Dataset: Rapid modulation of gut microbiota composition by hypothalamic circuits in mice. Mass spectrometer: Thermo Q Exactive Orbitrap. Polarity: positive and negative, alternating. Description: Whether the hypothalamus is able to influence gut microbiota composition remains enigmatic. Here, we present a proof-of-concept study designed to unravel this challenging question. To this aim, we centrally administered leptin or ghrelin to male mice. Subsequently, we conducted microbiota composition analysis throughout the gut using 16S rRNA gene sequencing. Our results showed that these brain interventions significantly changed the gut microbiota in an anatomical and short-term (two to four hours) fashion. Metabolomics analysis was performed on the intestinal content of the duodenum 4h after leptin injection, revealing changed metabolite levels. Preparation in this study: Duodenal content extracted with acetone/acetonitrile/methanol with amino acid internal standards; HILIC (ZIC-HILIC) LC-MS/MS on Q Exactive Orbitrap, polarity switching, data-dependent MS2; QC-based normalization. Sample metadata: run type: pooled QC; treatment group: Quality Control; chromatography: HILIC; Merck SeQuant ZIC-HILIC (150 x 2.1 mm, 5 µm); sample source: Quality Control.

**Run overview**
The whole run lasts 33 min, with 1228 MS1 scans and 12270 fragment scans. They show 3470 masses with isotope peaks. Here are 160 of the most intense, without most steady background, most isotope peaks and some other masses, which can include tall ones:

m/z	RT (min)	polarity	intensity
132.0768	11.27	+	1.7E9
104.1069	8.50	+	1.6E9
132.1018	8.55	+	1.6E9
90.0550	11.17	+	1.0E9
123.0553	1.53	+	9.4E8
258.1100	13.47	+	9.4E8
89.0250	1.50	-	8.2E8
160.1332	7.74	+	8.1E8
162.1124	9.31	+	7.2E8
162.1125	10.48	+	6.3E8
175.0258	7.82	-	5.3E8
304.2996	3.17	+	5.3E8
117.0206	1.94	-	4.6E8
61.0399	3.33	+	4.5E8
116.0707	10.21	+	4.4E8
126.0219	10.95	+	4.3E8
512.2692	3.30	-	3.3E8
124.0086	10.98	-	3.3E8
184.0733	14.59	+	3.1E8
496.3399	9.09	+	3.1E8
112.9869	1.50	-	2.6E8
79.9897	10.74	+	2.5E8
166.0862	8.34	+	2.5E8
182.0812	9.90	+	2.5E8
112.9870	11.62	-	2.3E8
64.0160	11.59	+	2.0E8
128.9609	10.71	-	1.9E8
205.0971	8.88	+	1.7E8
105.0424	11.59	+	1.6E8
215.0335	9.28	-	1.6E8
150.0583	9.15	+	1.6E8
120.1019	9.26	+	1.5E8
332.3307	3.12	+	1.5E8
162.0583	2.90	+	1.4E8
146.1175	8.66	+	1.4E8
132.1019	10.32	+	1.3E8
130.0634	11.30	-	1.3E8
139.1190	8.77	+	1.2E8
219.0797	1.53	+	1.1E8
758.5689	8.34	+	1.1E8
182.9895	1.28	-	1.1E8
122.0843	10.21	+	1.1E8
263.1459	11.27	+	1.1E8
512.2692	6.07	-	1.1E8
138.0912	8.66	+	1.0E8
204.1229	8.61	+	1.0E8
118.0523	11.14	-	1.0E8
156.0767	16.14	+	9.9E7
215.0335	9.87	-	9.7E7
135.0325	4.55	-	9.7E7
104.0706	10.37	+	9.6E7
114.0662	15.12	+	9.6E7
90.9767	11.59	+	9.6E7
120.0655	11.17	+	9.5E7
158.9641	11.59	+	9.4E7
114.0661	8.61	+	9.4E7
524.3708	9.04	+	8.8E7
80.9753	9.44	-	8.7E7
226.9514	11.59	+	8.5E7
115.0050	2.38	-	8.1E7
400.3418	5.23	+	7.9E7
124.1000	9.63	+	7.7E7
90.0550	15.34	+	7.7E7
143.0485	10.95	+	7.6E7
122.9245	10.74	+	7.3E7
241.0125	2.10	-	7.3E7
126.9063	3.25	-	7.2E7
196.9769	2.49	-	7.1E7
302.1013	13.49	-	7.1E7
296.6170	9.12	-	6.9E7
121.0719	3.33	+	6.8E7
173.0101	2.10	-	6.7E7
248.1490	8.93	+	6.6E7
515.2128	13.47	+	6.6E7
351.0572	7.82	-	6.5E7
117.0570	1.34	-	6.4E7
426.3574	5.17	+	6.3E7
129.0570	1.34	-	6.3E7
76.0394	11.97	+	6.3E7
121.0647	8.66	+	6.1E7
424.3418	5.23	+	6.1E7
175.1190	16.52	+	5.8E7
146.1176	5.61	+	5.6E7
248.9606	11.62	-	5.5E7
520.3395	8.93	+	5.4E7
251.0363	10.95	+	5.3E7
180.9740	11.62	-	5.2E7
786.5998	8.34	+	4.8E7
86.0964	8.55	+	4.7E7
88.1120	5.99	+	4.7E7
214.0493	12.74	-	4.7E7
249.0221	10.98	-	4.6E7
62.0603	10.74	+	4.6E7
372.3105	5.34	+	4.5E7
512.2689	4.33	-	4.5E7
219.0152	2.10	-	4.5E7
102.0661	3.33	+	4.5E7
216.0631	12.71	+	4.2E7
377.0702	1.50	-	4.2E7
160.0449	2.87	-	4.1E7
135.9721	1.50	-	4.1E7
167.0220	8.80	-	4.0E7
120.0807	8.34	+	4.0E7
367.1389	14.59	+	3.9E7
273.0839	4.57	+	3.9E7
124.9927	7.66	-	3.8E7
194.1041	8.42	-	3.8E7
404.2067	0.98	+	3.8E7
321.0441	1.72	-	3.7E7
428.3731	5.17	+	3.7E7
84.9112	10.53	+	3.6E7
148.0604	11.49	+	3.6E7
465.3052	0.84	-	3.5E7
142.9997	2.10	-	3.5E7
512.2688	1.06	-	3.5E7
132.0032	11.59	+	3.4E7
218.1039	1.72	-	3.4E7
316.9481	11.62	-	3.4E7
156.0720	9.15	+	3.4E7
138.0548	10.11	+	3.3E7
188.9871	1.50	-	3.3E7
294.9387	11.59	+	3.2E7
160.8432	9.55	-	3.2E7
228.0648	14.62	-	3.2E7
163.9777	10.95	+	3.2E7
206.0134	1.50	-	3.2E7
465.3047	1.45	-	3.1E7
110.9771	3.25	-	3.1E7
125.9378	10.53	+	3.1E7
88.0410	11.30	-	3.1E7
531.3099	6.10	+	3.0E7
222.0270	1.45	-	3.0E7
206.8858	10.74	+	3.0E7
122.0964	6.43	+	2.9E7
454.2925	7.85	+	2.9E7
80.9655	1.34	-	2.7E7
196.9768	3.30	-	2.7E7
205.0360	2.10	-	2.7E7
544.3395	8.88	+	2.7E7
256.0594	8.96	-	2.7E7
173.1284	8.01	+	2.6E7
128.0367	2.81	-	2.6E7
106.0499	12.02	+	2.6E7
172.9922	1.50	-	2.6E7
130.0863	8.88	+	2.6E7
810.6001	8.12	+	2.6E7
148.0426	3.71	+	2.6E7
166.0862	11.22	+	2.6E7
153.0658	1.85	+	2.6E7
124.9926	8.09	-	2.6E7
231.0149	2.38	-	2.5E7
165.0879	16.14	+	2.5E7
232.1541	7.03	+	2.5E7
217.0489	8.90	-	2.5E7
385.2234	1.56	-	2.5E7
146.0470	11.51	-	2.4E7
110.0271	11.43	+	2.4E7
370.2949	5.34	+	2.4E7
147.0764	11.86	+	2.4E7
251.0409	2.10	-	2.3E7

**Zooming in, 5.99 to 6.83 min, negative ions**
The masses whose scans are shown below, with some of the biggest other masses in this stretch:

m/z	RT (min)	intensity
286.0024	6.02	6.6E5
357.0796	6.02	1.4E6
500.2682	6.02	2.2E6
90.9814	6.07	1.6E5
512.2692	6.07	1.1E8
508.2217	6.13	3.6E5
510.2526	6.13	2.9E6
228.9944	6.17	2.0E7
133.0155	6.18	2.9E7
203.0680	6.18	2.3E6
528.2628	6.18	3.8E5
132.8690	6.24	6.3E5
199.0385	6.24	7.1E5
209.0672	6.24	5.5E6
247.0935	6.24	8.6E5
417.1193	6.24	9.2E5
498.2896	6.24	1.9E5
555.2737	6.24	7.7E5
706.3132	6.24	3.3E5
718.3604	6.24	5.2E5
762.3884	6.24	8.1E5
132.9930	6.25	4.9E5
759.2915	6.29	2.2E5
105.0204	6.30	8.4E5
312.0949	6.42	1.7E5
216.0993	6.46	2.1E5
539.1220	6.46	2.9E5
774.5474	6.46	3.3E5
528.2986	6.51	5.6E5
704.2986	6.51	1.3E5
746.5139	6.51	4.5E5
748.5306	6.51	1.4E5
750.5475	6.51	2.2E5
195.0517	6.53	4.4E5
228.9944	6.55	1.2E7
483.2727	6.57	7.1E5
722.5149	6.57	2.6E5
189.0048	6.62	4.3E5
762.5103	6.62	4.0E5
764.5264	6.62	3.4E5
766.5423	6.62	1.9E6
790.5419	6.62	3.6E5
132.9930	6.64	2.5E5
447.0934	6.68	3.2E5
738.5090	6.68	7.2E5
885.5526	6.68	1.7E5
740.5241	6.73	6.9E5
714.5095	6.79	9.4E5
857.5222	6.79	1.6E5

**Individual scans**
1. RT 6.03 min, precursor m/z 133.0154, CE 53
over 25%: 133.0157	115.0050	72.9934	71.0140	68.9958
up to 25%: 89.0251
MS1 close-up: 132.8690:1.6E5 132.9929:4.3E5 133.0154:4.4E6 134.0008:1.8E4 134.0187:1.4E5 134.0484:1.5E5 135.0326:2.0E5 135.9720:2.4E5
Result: Ion formula probably C5HN4O-. This scan alone may not settle the call.

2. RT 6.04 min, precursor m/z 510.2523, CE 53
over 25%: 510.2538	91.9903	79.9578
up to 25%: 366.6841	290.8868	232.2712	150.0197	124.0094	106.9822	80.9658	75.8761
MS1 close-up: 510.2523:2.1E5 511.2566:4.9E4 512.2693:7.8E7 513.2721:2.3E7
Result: Ion formula probably C26H40NO7S-. Likely class: Steroids and steroid derivatives.

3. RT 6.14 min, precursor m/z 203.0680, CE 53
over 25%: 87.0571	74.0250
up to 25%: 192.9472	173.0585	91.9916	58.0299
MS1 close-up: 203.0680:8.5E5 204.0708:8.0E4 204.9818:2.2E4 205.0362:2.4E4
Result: Ion formula probably C7H11N2O5-. Likely class: Carboxylic acids and derivatives.
Candidates for C7H12N2O5 [M-H]-, with the chance of each:
2-[[(2S)-2-acetamido-3-hydroxypropanoyl]amino]acetic acid, CC(=O)NC(CO)C(=O)NCC(=O)O: 0.25
something else: 0.75

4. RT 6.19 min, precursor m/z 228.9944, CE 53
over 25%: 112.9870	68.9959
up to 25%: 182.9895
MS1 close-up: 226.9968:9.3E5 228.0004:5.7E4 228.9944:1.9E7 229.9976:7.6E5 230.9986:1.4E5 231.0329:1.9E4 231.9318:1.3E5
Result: Assigned ions: 182.9895 C3HF6O2-, 68.9959 CF3-. Ion formula probably C4H3F6O4-.

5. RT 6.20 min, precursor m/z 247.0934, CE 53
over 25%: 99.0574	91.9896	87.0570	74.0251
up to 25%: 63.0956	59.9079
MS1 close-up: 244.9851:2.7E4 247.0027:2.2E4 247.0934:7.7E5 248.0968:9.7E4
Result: Assigned ions: 99.0574 C4H7N2O-, 87.0570 C3H7N2O-, 74.0251 C2H4NO2-. C9H15N2O6-; most likely C9H16N2O6 as [M-H]-. No structure assigned. Likely class: Carboxylic acids and derivatives.

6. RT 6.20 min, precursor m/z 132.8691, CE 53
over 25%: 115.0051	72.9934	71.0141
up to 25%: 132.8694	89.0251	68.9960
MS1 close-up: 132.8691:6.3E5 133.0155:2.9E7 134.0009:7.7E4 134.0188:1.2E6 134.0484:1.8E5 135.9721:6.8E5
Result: No confident match or formula. The spectrum may be mixed.

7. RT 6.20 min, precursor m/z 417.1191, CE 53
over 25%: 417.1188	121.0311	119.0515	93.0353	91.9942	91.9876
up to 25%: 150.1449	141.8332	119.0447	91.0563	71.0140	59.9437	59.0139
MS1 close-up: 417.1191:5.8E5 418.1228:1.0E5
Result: The ion is C21H21O9-. This scan alone may not settle the call.

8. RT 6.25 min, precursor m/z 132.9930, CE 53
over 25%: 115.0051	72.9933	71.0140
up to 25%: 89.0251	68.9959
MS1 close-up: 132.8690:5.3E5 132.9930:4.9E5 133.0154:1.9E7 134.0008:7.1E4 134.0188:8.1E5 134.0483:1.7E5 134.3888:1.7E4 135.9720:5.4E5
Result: Small ions: 71.0140 C3H3O2-. The spectrum may be mixed.

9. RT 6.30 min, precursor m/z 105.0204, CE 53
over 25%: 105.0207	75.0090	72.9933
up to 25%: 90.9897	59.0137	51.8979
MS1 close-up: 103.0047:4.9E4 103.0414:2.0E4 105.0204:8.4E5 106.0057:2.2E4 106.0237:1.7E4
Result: Precursor loses CH2O to 75.0090, CH4O to 72.9933. Small ions: 75.0090 C2H3O3-, 72.9933 C2HO3-, 59.0137 C2H3O2-.

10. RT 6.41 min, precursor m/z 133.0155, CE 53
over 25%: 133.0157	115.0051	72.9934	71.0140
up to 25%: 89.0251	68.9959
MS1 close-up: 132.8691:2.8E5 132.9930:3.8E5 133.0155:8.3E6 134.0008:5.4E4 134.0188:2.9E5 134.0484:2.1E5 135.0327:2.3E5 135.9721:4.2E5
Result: Ion formula probably C5HN4O-. This scan alone may not settle the call.

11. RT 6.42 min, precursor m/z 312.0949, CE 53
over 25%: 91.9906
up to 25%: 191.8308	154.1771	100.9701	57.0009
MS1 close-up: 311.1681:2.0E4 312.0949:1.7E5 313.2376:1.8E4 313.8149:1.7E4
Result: Tentative formulas, best first: C11H22NO5S2- 0.09.

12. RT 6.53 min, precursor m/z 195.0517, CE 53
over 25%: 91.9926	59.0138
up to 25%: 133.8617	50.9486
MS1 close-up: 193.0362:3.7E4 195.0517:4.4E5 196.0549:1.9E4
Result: Ion formula probably C6H11O7-. This scan alone may not settle the call. Some main peaks are unassigned, so the spectrum may be mixed.

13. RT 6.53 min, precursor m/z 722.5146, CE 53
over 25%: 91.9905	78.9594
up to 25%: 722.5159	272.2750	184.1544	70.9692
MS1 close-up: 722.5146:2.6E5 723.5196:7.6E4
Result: Tentative formulas, best first: C41H73NO7P- 0.29.

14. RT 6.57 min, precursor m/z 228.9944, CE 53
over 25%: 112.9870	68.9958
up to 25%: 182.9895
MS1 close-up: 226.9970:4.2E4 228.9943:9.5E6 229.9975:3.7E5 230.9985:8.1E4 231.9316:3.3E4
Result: Ion formula probably C4H3F6O4-.

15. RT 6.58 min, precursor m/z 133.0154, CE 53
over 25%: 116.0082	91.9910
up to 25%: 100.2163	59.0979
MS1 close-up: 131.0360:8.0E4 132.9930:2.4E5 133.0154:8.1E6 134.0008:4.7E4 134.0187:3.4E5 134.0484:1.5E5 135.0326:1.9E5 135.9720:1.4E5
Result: Ion formula probably C5HN4O-. This scan alone may not settle the call. Some main peaks are unassigned, so the spectrum may be mixed.

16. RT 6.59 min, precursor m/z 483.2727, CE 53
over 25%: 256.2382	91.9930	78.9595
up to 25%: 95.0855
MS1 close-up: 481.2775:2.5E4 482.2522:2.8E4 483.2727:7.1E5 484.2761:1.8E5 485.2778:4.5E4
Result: Ion formula probably C22H44O9P-.

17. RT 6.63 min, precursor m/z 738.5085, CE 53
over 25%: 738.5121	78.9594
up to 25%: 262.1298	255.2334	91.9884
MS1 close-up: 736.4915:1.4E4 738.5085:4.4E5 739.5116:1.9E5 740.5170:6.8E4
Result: Ion formula probably C41H73NO8P-. This scan alone may not settle the call.

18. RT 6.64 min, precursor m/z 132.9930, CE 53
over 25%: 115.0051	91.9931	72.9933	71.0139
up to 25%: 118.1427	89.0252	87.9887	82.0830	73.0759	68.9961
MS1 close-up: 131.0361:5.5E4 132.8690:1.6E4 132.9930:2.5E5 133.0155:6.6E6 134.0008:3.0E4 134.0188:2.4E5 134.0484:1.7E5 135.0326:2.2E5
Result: Small ions: 71.0139 C3H3O2-. The spectrum may be mixed.

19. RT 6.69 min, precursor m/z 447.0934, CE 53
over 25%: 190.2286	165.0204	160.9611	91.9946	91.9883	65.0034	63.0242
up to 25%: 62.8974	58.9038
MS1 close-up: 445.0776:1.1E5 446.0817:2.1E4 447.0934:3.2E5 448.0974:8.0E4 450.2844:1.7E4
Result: The ion is C21H19O11-. This scan alone may not settle the call. Some main peaks are unassigned, so the spectrum may be mixed.

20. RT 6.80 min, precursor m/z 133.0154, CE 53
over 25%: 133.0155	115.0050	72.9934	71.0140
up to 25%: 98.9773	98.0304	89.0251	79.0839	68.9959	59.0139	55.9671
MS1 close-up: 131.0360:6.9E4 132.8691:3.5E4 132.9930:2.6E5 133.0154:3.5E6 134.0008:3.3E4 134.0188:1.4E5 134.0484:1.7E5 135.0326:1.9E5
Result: Ion formula probably C5HN4O-. This scan alone may not settle the call.

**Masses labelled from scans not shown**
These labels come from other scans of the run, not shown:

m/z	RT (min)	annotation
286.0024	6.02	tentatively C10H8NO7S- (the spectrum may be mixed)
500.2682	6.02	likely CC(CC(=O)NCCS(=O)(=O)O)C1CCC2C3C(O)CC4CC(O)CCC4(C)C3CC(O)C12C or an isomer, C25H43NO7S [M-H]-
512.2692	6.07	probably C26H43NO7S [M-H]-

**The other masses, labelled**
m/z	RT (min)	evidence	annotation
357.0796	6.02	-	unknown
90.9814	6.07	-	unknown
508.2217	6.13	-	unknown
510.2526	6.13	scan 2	tentatively C26H40NO7S-
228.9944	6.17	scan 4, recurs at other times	tentatively C4H3F6O4- (perhaps background, or a peak's tail)
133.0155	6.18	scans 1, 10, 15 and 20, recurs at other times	tentatively C5HN4O- (perhaps background, or a peak's tail)
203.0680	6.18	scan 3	tentatively C7H11N2O5-
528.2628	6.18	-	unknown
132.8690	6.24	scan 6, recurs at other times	unknown (perhaps background, or a peak's tail)
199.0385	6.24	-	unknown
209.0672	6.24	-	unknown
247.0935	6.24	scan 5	probably C9H16N2O6 [M-H]-
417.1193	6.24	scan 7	probably C21H21O9-
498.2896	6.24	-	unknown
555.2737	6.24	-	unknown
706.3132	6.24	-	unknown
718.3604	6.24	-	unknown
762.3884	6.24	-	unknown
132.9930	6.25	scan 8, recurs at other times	unknown (perhaps background, or a peak's tail)
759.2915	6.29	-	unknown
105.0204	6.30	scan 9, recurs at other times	unknown (perhaps background, or a peak's tail)
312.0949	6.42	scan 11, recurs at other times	unknown (perhaps background, or a peak's tail)
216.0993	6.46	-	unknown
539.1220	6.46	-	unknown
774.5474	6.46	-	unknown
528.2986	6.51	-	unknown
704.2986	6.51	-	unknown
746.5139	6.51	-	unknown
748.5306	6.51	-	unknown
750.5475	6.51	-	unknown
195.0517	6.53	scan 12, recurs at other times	tentatively C6H11O7- (the spectrum may be mixed) (perhaps background, or a peak's tail)
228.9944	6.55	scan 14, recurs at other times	tentatively C4H3F6O4- (perhaps background, or a peak's tail)
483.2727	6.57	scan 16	tentatively C22H44O9P-
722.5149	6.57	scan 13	unknown
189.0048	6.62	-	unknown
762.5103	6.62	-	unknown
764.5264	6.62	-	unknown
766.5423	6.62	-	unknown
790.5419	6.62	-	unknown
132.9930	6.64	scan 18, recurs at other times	unknown (perhaps background, or a peak's tail)
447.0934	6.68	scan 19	probably C21H19O11- (the spectrum may be mixed)
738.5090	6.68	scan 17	tentatively C41H73NO8P-
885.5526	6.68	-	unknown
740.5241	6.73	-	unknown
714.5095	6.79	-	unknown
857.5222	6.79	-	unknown